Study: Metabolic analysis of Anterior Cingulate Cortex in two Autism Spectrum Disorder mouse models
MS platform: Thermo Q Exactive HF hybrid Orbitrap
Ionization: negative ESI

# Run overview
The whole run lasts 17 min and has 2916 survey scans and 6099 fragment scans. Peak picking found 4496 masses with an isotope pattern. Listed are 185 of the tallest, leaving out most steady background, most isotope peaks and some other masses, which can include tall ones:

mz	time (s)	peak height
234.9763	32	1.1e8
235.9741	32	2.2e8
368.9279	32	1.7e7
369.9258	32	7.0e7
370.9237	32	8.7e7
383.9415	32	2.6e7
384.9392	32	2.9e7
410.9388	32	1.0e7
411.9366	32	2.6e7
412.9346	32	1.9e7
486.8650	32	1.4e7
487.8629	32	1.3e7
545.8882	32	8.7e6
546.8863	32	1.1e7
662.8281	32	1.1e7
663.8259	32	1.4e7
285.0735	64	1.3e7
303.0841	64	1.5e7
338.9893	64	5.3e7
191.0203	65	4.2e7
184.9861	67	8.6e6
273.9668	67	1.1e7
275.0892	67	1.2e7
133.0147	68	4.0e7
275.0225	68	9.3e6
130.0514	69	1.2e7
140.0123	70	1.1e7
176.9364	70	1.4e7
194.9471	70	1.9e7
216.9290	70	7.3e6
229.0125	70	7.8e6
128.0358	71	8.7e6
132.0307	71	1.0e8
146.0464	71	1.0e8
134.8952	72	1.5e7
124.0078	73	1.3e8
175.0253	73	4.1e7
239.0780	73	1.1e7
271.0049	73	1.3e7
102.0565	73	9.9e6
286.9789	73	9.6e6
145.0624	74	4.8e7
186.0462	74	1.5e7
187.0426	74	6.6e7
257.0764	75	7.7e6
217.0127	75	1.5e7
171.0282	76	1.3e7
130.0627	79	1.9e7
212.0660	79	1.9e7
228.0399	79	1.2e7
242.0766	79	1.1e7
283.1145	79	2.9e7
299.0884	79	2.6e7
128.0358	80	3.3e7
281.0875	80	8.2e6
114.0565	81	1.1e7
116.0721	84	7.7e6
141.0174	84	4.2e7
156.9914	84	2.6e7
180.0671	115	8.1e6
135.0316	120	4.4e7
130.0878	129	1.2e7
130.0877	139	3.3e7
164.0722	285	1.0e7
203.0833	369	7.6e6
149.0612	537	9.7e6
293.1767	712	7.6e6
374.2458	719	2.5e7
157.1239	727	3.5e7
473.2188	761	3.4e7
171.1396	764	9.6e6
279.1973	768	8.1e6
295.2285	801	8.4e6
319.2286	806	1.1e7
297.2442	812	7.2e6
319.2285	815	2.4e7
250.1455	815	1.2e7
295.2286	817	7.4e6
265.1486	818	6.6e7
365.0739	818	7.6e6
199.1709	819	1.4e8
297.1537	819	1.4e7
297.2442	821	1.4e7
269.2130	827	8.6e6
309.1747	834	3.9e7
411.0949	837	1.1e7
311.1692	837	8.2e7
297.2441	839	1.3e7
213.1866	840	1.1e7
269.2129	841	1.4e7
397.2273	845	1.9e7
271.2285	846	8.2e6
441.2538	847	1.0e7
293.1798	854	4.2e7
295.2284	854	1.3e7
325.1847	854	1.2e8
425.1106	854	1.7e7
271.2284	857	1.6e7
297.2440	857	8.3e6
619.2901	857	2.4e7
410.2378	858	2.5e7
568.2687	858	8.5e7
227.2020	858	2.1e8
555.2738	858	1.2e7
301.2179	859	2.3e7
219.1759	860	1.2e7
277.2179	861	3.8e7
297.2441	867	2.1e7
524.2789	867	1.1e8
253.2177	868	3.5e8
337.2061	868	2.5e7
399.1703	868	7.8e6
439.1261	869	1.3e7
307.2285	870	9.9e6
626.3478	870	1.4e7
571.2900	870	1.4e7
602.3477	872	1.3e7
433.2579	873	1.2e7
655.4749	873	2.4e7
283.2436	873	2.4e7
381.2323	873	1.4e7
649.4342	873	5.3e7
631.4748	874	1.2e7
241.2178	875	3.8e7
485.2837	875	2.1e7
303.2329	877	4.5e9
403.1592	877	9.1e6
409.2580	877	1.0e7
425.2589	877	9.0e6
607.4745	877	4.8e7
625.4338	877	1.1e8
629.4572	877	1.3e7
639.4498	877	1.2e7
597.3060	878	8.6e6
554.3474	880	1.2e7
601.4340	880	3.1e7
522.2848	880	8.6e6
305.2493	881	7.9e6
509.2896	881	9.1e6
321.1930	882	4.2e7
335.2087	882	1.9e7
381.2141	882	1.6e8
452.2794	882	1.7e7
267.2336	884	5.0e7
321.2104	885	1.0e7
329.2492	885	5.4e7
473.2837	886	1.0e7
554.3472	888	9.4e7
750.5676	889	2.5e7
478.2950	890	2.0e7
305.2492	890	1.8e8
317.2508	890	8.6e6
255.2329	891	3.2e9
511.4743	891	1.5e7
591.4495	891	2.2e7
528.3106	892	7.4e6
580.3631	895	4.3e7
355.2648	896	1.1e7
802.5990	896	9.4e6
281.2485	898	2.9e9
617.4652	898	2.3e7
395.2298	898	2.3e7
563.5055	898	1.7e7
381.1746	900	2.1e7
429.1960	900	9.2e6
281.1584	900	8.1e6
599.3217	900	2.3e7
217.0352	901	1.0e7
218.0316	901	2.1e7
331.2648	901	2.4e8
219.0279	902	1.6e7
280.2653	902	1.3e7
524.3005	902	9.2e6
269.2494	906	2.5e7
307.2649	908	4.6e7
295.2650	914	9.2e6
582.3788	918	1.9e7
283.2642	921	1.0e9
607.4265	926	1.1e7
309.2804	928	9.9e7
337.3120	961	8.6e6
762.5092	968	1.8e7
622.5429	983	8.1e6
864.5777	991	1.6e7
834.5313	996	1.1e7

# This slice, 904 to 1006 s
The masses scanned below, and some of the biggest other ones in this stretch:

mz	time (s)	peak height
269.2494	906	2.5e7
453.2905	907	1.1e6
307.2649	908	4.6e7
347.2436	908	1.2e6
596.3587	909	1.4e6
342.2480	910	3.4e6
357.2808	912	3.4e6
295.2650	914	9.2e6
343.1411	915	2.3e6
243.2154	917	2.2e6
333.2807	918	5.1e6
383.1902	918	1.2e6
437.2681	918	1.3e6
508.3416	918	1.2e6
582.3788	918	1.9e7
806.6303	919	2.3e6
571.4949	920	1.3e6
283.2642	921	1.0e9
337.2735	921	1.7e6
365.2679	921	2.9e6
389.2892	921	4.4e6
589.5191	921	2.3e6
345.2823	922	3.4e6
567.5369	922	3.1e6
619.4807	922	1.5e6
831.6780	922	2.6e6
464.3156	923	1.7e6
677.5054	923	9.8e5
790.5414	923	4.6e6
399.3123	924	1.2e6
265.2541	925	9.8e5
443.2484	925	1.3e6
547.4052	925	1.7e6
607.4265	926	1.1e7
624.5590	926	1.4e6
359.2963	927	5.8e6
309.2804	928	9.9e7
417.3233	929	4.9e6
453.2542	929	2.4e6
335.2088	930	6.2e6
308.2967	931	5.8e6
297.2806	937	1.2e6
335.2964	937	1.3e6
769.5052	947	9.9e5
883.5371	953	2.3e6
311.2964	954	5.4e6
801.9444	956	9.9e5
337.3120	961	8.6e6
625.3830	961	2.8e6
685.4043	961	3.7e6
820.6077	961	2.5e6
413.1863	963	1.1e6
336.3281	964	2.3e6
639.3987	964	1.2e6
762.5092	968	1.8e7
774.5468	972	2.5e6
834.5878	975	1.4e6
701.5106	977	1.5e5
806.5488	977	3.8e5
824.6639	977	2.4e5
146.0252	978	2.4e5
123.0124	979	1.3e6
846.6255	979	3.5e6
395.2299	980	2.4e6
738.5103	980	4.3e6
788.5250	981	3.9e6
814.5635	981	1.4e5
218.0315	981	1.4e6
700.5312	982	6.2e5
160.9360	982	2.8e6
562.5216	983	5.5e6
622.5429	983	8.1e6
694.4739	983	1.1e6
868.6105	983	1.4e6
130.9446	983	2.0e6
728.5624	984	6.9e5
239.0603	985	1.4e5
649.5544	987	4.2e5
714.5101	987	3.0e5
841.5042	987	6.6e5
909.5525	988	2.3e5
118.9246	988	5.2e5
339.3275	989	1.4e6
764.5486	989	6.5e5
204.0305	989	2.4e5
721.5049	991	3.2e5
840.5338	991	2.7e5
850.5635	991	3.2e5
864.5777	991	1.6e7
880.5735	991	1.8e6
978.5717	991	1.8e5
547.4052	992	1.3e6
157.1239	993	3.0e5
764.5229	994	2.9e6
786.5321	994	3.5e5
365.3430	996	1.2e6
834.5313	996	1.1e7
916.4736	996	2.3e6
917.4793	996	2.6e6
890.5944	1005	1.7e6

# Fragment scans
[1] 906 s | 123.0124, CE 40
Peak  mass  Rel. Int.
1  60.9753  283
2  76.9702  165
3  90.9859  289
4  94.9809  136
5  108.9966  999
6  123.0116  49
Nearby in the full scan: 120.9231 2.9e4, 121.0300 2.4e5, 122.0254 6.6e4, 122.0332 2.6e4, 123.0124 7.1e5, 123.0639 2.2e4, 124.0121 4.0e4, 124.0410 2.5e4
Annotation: Tentative composition C3H7O3S-. Estimated probability 0.63.
Fragment ions: 123.0116: C3H7O3S- precursor | 108.9966: C2H5O3S- (loss of CH2) | 94.9809: CH3O3S- (loss of C2H4) | 90.9859: C2H3O2S- (loss of CH4O) | 76.9702: CHO2S- (loss of C2H6O) | 60.9753: CHOS- (loss of C2H6O2)

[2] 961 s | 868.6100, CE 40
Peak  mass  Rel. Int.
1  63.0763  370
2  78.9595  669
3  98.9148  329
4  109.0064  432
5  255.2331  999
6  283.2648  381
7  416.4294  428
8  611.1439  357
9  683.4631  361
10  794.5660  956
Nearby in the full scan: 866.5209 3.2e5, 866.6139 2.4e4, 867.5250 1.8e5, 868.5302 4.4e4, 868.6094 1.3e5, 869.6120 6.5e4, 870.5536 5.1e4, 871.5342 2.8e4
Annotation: Tentative composition C48H87NO10P-.

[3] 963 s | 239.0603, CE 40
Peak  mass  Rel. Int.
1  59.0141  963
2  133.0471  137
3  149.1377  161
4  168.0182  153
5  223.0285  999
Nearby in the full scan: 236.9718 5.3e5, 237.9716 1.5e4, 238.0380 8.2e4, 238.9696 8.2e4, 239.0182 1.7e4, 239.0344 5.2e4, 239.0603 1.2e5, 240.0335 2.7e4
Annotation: Formula candidates: C8H15O6S- 0.68. The first would be C8H16O6S as [M-H]-. If C8H15O6S-: assigned product ions: 223.0285 C7H11O6S-, 59.0141 C2H3O2-. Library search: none. The spectrum may be mixed.

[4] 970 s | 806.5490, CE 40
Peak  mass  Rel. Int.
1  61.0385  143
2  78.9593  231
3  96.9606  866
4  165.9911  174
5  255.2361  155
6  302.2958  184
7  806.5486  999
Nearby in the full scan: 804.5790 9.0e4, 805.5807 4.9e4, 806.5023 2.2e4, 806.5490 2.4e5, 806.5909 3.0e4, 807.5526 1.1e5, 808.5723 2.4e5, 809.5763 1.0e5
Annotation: A weak lead: SHexCer 36:1;O2, C42H81NO11S, [M-H]-. Estimated probability 0.51.
Fragment ions: 806.5486: C42H80NO11S- precursor | 96.9606: HO4S-

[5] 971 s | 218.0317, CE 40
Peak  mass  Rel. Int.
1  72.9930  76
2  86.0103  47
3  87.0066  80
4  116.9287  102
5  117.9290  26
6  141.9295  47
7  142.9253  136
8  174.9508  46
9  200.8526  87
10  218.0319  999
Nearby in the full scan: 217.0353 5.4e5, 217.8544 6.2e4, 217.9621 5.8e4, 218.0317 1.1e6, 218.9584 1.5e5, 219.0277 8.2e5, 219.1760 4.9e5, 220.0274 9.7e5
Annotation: Likely inorganic or metal-containing ion. Estimated probability 0.80.

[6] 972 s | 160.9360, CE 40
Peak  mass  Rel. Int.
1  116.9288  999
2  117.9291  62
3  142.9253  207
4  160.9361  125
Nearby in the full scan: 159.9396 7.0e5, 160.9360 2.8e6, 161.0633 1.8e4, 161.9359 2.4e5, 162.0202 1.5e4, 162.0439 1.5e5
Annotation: Likely inorganic or metal-containing ion. Estimated probability 0.80.

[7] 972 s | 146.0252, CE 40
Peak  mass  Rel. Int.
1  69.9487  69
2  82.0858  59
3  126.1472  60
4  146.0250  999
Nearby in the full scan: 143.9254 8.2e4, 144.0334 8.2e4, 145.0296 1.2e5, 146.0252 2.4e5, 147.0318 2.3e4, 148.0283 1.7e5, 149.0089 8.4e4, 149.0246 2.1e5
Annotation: The ion is C8H4NO2-.

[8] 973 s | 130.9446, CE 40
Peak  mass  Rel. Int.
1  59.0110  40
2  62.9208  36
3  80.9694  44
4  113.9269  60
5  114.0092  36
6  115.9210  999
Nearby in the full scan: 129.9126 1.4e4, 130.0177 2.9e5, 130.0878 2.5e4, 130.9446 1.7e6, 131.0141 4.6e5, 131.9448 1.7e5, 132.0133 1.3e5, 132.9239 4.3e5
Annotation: Likely inorganic or metal-containing ion. This scan alone may not settle the call. Estimated probability 0.78.

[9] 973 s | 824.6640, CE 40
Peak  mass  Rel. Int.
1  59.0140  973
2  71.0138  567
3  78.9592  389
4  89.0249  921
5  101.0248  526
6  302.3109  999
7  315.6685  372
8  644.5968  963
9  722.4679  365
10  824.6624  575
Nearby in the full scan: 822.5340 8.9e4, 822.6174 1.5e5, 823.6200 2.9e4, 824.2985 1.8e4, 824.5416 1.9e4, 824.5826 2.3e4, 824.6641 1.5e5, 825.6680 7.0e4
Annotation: The ion is C48H90NO9-. Estimated probability 0.97.
Fragment ions: 824.6624: C48H90NO9- precursor | 101.0248: C4H5O3- | 89.0249: C3H5O3- | 71.0138: C3H3O2- | 59.0140: C2H3O2-

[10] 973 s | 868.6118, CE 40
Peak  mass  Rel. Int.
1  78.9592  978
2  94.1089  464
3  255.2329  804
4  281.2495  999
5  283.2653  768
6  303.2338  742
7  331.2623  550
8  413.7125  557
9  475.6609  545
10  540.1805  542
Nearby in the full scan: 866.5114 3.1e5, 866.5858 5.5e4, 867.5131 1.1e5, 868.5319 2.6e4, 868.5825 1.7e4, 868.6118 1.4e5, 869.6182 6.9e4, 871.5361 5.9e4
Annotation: A weak lead: PC 38:4, C46H84NO8P, [M+CH3COO]-. This scan alone may not settle the call. Estimated probability 0.67.
Fragment ions: 303.2338: C20H31O2- | 283.2653: C18H35O2- | 281.2495: C18H33O2- | 255.2329: C16H31O2- | 78.9592: O3P-

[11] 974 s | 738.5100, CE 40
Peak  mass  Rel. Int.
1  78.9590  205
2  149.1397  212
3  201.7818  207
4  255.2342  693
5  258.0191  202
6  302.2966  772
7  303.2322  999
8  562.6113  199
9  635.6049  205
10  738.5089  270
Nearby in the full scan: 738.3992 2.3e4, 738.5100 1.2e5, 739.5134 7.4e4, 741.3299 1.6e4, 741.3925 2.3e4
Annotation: The ion is C41H73NO8P-.

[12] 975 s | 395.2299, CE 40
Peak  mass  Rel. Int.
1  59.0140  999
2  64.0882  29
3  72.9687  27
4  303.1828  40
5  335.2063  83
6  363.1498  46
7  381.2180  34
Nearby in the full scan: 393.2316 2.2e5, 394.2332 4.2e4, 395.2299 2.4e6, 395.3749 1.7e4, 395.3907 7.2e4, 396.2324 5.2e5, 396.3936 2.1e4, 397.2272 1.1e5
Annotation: Formula candidates: C18H35O9- 0.75. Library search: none.

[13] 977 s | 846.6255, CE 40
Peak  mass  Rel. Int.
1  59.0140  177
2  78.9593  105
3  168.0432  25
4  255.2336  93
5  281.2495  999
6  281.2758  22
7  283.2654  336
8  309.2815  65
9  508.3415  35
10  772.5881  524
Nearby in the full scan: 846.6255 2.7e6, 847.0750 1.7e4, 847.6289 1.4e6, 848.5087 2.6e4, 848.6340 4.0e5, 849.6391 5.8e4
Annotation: PC 18:0_18:1, C44H86NO8P, [M+CH3COO]-; phosphatidylcholine by its class-specific fragments.
Fragment ions: 772.5881: C43H83NO8P- (loss of C3H6O2) | 309.2815: C20H37O2- | 283.2654: C18H35O2- | 281.2495: C18H33O2- | 255.2336: C16H31O2- | 78.9593: O3P- | 59.0140: C2H3O2-

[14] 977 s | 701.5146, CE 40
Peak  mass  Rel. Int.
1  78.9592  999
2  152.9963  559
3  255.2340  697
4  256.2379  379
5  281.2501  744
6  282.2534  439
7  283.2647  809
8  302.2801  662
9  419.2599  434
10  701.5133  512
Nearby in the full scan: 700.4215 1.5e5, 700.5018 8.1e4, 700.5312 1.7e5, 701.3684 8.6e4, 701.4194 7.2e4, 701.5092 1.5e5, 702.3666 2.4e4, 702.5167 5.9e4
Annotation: Likely the lipid PA 36:1 (C39H75O8P, [M-H]-). Estimated probability 0.75. The spectrum may be mixed.
Fragment ions: 701.5133: C39H74O8P- precursor | 283.2647: C18H35O2- | 281.2501: C18H33O2- | 255.2340: C16H31O2- | 152.9963: C3H6O5P- | 78.9592: O3P-

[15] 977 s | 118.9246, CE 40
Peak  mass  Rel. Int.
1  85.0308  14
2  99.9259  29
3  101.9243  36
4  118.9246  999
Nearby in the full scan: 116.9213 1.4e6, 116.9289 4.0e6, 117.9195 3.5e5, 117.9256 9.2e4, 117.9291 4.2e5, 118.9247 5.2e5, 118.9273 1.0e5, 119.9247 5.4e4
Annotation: Likely inorganic or metal-containing ion. This scan alone may not settle the call. Estimated probability 0.78.

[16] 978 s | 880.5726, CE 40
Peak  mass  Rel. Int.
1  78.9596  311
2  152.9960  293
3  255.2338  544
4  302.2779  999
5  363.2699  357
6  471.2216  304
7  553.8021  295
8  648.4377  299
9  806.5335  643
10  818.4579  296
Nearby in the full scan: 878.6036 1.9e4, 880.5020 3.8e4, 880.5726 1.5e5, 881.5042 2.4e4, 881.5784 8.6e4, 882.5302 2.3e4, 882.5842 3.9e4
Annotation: Tentative composition C48H83NO11P-.

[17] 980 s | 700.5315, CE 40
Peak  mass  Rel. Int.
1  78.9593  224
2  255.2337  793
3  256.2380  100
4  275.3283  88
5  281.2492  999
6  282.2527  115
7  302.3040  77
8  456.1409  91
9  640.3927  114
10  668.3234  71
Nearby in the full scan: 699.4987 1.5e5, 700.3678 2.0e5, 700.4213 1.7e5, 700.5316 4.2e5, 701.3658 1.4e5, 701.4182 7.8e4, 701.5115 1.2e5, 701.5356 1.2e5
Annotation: C39H75NO7P-; most likely C39H76NO7P as [M-H]-. No structure assigned. This scan alone may not settle the call. Estimated probability 0.92. The spectrum may be mixed.
Fragment ions: 281.2492: C18H33O2- | 255.2337: C16H31O2- | 78.9593: O3P-

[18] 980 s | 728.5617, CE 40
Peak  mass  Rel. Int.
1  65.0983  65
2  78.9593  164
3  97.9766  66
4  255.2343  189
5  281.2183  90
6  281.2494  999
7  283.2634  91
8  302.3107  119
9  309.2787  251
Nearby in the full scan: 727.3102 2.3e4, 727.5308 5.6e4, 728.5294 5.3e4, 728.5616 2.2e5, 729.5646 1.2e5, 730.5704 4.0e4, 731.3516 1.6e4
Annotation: C41H79NO7P-; most likely C41H80NO7P as [M-H]-. No structure assigned. Estimated probability 0.91. Likely class: Glycerophospholipids.
Fragment ions: 281.2494: C18H33O2- | 255.2343: C16H31O2- | 78.9593: O3P-

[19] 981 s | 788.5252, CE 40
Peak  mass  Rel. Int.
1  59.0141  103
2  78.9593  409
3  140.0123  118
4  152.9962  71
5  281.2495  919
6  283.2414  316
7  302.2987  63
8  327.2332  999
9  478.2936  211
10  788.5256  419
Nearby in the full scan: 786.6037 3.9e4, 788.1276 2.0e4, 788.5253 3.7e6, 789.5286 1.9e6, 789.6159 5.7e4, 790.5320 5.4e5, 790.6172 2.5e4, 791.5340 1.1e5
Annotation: PE 18:1_22:6, C45H76NO8P, [M-H]-; phosphatidylethanolamine by its class-specific fragments.
Fragment ions: 788.5256: C45H75NO8P- precursor | 327.2332: C22H31O2- | 281.2495: C18H33O2- | 152.9962: C3H6O5P- | 140.0123: C2H7NO4P- | 78.9593: O3P- | 59.0141: C2H3O2-

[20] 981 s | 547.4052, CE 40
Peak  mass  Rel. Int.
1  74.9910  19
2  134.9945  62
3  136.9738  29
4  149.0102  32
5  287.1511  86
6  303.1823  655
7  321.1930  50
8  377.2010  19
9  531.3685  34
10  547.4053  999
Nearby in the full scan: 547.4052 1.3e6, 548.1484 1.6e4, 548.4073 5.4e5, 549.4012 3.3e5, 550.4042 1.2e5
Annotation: Formula candidates: C30H59O6S- 0.27. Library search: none.

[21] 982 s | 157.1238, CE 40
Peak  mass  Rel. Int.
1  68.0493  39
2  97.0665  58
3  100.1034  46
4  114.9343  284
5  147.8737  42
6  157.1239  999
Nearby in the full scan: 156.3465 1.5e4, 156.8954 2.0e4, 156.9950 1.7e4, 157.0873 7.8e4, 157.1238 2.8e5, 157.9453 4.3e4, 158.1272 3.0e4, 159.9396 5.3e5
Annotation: C9H17O2-; most likely C9H18O2 as [M-H]-. No structure assigned.

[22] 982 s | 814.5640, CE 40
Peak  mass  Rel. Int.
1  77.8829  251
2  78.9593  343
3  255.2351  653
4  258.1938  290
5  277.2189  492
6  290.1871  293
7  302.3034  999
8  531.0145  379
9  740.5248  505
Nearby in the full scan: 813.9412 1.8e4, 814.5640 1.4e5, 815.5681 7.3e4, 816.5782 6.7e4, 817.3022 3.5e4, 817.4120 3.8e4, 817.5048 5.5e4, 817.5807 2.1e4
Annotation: [M+CH3COO]- of PC 16:0_18:3, C42H78NO8P (rule-based lipid annotation).
Fragment ions: 740.5248: C41H75NO8P- (loss of C3H6O2) | 277.2189: C18H29O2- | 78.9593: O3P-

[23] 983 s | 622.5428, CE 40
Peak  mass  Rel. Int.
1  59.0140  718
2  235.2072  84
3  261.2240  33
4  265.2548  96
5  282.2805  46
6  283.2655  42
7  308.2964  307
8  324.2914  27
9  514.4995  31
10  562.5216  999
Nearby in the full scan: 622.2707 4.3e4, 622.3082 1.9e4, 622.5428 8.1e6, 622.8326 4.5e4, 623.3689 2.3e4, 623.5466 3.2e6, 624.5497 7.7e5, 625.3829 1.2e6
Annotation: The ion is C38H72NO5-. Estimated probability 1.00. Likely class: Fatty Acyls.
Fragment ions: 562.5216: C36H68NO3- (loss of C2H4O2) | 308.2964: C20H38NO- | 283.2655: C18H35O2- | 282.2805: C18H36NO- | 265.2548: C18H33O- | 235.2072: C16H27O- | 59.0140: C2H3O2-

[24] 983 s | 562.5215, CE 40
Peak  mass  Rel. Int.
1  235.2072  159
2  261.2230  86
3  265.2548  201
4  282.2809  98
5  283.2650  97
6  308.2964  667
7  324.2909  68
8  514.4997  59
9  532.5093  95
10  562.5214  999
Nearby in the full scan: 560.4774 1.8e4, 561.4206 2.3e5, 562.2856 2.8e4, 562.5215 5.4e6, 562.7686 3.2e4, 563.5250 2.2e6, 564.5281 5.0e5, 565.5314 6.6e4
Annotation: Appears at about the same time as scan 23, which has this ion among its fragments, so it may be a piece formed before the scan. Going by this scan only: The ion is C36H68NO3-. Estimated probability 1.00.
Fragment ions: 562.5214: C36H68NO3- precursor | 514.4997: C35H64NO- (loss of CH4O2) | 324.2909: C20H38NO2- | 308.2964: C20H38NO- | 283.2650: C18H35O2- | 282.2809: C18H36NO- | 265.2548: C18H33O- | 261.2230: C18H29O- | 235.2072: C16H27O-

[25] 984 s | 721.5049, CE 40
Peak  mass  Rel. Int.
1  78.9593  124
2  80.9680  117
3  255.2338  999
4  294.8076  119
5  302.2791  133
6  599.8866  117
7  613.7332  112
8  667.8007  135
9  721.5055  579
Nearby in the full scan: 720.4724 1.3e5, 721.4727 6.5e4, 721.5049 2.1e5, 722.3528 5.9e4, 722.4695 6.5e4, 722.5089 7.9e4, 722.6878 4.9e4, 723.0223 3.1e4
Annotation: Tentative composition C38H74O10P-.
Fragment ions: 721.5055: C38H74O10P- precursor | 255.2338: C16H31O2- | 78.9593: O3P-

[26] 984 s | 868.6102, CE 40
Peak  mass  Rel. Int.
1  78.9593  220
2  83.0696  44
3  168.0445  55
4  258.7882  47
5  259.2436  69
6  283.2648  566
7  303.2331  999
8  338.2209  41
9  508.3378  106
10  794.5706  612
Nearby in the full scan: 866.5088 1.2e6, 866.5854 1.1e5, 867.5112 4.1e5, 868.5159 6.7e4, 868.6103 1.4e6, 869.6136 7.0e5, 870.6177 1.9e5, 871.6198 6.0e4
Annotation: Appears at about the same time as scan 13, and the two masses fit one molecule, C44H86NO8P, as [M+CH3COO]- there and [M-H+CH3COONa]- here. Without that clue: Fragments are those of a phosphatidylcholine. Mass fits PC 18:0_20:4, C46H84NO8P, as [M+CH3COO]-.
Fragment ions: 794.5706: C45H81NO8P- (loss of C3H6O2) | 303.2331: C20H31O2- | 283.2648: C18H35O2- | 259.2436: C19H31- | 168.0445: C4H11NO4P- | 78.9593: O3P-

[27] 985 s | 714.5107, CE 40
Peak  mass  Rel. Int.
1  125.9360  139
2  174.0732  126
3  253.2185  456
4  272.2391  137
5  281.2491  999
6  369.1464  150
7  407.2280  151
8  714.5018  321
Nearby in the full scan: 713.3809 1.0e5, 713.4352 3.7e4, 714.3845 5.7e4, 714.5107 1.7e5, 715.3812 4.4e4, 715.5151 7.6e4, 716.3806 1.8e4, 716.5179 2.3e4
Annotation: C39H73NO8P-; most likely C39H74NO8P as [M-H]-. No structure assigned. Estimated probability 0.86.
Fragment ions: 714.5018: C39H73NO8P- precursor | 281.2491: C18H33O2- | 272.2391: C19H30N- | 253.2185: C16H29O2-

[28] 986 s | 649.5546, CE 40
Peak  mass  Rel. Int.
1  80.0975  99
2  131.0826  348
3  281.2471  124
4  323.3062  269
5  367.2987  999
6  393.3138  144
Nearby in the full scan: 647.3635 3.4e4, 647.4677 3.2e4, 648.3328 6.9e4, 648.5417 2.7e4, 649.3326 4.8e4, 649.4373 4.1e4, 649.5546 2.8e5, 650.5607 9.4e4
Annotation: C39H73N2O5-; most likely C39H74N2O5 as [M-H]-. No structure assigned. Estimated probability 0.99.
Fragment ions: 393.3138: C23H41N2O3- | 367.2987: C21H39N2O3- | 131.0826: C5H11N2O2-

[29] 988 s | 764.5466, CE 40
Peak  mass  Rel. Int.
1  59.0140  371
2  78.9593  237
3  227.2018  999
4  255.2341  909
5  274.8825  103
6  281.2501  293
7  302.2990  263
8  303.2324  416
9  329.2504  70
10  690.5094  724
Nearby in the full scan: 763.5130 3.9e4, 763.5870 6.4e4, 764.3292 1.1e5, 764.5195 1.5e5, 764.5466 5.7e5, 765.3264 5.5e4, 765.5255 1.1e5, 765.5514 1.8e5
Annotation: Lipid: PC 14:0_16:0 (C38H76NO8P, [M+CH3COO]-).
Fragment ions: 690.5094: C37H73NO8P- (loss of C3H6O2) | 329.2504: C22H33O2- | 281.2501: C18H33O2- | 255.2341: C16H31O2- | 227.2018: C14H27O2- | 78.9593: O3P- | 59.0140: C2H3O2-

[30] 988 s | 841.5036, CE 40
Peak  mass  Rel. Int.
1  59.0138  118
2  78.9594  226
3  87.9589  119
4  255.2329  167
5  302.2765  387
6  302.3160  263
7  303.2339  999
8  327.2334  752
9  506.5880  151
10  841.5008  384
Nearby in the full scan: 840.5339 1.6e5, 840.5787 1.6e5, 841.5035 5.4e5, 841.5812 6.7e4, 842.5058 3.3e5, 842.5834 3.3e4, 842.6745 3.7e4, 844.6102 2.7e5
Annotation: Tentative composition C48H74O10P-.
Fragment ions: 841.5008: C48H74O10P- precursor | 327.2334: C22H31O2- | 303.2339: C20H31O2- | 255.2329: C16H31O2- | 78.9594: O3P- | 59.0138: C2H3O2-

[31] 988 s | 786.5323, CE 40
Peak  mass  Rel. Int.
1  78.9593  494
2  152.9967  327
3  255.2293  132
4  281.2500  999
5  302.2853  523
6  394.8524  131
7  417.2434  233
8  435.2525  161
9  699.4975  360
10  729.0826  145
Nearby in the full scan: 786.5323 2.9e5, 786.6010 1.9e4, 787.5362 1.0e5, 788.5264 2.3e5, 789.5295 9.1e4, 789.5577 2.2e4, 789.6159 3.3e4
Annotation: Lipid: PS 18:1_18:1 (C42H78NO10P, [M-H]-).
Fragment ions: 699.4975: C39H72O8P- (loss of C3H5NO2) | 435.2525: C21H40O7P- | 417.2434: C21H38O6P- | 302.2853: C21H36N- | 281.2500: C18H33O2- | 152.9967: C3H6O5P- | 78.9593: O3P-

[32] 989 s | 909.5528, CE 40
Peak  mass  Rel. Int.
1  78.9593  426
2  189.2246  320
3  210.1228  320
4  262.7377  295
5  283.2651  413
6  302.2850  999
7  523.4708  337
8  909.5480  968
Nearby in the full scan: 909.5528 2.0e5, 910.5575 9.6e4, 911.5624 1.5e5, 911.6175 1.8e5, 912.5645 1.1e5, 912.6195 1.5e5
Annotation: Tentative composition C49H82O13P-.

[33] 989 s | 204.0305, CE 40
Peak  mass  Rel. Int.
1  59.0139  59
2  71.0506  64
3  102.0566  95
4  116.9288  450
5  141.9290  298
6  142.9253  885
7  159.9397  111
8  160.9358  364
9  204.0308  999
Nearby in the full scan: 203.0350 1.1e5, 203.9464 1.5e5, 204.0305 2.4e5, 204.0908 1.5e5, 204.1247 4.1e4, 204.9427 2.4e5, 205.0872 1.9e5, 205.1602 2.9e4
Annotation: Likely inorganic or metal-containing ion. Estimated probability 0.80. The spectrum may be mixed.

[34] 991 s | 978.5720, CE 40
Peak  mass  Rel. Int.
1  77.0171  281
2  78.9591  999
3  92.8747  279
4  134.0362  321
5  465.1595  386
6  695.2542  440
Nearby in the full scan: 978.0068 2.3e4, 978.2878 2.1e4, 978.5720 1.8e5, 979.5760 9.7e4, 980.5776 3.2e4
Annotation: The ion is C50H84F3NO12P-. This ion alone may not settle the call. Estimated probability 0.97.
Fragment ions: 78.9591: O3P-

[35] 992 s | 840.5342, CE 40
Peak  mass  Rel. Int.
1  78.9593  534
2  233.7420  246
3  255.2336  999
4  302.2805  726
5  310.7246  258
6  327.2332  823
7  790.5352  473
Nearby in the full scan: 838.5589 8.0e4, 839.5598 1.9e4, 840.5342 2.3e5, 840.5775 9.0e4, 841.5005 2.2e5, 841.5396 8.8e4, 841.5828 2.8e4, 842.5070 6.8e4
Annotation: Tentative composition C46H80ClNO8P-. Estimated probability 0.65.
Fragment ions: 327.2332: C22H31O2- | 255.2336: C16H31O2-

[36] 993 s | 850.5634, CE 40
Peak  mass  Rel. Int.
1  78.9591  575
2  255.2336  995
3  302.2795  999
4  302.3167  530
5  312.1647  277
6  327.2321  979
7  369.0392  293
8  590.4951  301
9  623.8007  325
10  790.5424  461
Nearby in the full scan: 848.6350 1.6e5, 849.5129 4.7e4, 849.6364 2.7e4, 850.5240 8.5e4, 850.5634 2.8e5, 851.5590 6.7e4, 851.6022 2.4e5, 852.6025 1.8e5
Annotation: Comes out with scan 35, and together they fit one molecule, C46H80NO8P, as [M+Cl]- there and [M+HCOO]- here. PC 16:0_22:6, C46H80NO8P, [M+HCOO]-; phosphatidylcholine by its class-specific fragments. Double-bond positions are not determined.
Fragment ions: 790.5424: C45H77NO8P- (loss of C2H4O2) | 369.0392: C15H14O9P- | 327.2321: C15H36O5P- | 255.2336: C16H31O2- | 78.9591: O3P-

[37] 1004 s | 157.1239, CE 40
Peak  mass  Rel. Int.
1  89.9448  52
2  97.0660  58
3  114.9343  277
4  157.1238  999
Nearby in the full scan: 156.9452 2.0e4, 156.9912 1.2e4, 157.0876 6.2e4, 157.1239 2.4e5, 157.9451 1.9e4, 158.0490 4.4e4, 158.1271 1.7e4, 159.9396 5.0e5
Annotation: C9H17O2-; most likely C9H18O2 as [M-H]-. No structure assigned.

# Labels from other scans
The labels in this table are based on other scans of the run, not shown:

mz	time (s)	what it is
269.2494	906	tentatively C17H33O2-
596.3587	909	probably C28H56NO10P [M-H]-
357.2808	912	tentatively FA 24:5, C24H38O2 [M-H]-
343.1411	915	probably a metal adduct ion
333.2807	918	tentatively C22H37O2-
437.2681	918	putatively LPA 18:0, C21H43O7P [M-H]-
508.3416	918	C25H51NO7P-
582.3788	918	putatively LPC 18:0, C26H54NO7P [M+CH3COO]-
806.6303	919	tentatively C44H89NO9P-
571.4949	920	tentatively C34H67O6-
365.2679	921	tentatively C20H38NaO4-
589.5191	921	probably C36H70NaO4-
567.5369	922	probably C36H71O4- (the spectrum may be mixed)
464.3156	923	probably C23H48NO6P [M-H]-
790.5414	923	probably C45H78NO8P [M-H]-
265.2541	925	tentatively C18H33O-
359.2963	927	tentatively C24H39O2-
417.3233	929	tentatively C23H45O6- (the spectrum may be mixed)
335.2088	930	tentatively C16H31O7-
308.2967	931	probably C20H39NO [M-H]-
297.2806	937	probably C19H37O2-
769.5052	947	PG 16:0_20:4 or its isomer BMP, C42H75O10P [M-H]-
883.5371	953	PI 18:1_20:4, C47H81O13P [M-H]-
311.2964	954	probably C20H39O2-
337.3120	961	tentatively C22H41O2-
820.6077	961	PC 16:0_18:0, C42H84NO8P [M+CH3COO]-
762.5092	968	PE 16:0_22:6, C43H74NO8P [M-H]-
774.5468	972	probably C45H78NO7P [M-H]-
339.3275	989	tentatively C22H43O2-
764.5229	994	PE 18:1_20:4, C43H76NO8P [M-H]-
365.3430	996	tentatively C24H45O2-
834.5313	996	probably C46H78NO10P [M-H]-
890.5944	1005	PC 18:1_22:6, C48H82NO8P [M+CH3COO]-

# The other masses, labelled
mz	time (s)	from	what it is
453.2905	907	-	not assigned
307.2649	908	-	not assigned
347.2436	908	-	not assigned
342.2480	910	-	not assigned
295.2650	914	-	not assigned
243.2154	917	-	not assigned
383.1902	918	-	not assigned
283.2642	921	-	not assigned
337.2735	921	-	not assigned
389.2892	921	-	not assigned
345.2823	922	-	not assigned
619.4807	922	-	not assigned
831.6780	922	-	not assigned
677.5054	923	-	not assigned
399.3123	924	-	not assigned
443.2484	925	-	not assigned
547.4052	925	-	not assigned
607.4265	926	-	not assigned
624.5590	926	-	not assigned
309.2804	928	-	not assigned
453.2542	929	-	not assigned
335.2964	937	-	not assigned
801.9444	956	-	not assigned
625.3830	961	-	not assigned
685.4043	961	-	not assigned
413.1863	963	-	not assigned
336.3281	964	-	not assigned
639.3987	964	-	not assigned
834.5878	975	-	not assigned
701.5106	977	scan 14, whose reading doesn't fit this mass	not assigned
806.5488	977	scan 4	tentatively SHexCer 36:1;O2, C42H81NO11S [M-H]-
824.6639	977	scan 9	C48H90NO9-
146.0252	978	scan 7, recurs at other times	probably C8H4NO2- (perhaps background, or a peak's tail)
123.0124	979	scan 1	tentatively C3H7O3S-
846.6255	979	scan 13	PC 18:0_18:1, C44H86NO8P [M+CH3COO]-
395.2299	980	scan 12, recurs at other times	not assigned (perhaps background, or a peak's tail)
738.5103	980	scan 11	probably C41H73NO8P-
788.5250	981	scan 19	PE 18:1_22:6, C45H76NO8P [M-H]-
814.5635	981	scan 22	PC 16:0_18:3, C42H78NO8P [M+CH3COO]-
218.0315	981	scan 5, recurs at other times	probably an inorganic or metal-containing ion (perhaps background, or a peak's tail)
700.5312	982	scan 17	probably C39H76NO7P [M-H]- (the spectrum may be mixed)
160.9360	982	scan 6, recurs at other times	probably an inorganic or metal-containing ion (perhaps background, or a peak's tail)
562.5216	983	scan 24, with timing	C36H68NO3-, probably an in-source fragment of the molecule that gives 622.5429 (C38H72NO5-)
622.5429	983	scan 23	C38H72NO5-
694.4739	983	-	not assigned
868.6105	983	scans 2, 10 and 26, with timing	PC 18:0_20:4, C46H84NO8P [M+CH3COO]-, though it may just be [M-H+CH3COONa]- of the molecule that gives 846.6255 (PC 18:0_18:1)
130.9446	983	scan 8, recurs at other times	probably an inorganic or metal-containing ion (perhaps background, or a peak's tail)
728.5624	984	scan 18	probably C41H80NO7P [M-H]-
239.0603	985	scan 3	not assigned
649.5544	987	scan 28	probably C39H74N2O5 [M-H]-
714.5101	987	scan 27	probably C39H74NO8P [M-H]-
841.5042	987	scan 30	tentatively C48H74O10P-
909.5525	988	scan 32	tentatively C49H82O13P-
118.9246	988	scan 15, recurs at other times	probably an inorganic or metal-containing ion (perhaps background, or a peak's tail)
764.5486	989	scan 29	PC 14:0_16:0, C38H76NO8P [M+CH3COO]-
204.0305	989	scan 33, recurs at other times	probably an inorganic or metal-containing ion (perhaps background, or a peak's tail)
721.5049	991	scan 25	tentatively C38H74O10P-
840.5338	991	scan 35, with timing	probably [M+Cl]- of the molecule that gives 850.5635 (PC 16:0_22:6)
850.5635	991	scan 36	PC 16:0_22:6, C46H80NO8P [M+HCOO]-
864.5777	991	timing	probably [M+CH3COO]- of the molecule that gives 850.5635 (PC 16:0_22:6)
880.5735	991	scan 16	tentatively C48H83NO11P-
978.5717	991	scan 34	probably C50H84F3NO12P-
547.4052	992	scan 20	not assigned
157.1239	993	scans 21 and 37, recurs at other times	probably C9H18O2 [M-H]- (perhaps background, or a peak's tail)
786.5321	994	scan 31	PS 18:1_18:1, C42H78NO10P [M-H]-
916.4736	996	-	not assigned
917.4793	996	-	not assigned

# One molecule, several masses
- At 991 s, 3 masses probably come from one molecule, PC 16:0_22:6 (C46H80NO8P): 850.5635 [M+HCOO]-, 864.5777 [M+CH3COO]- and 840.5338 [M+Cl]-.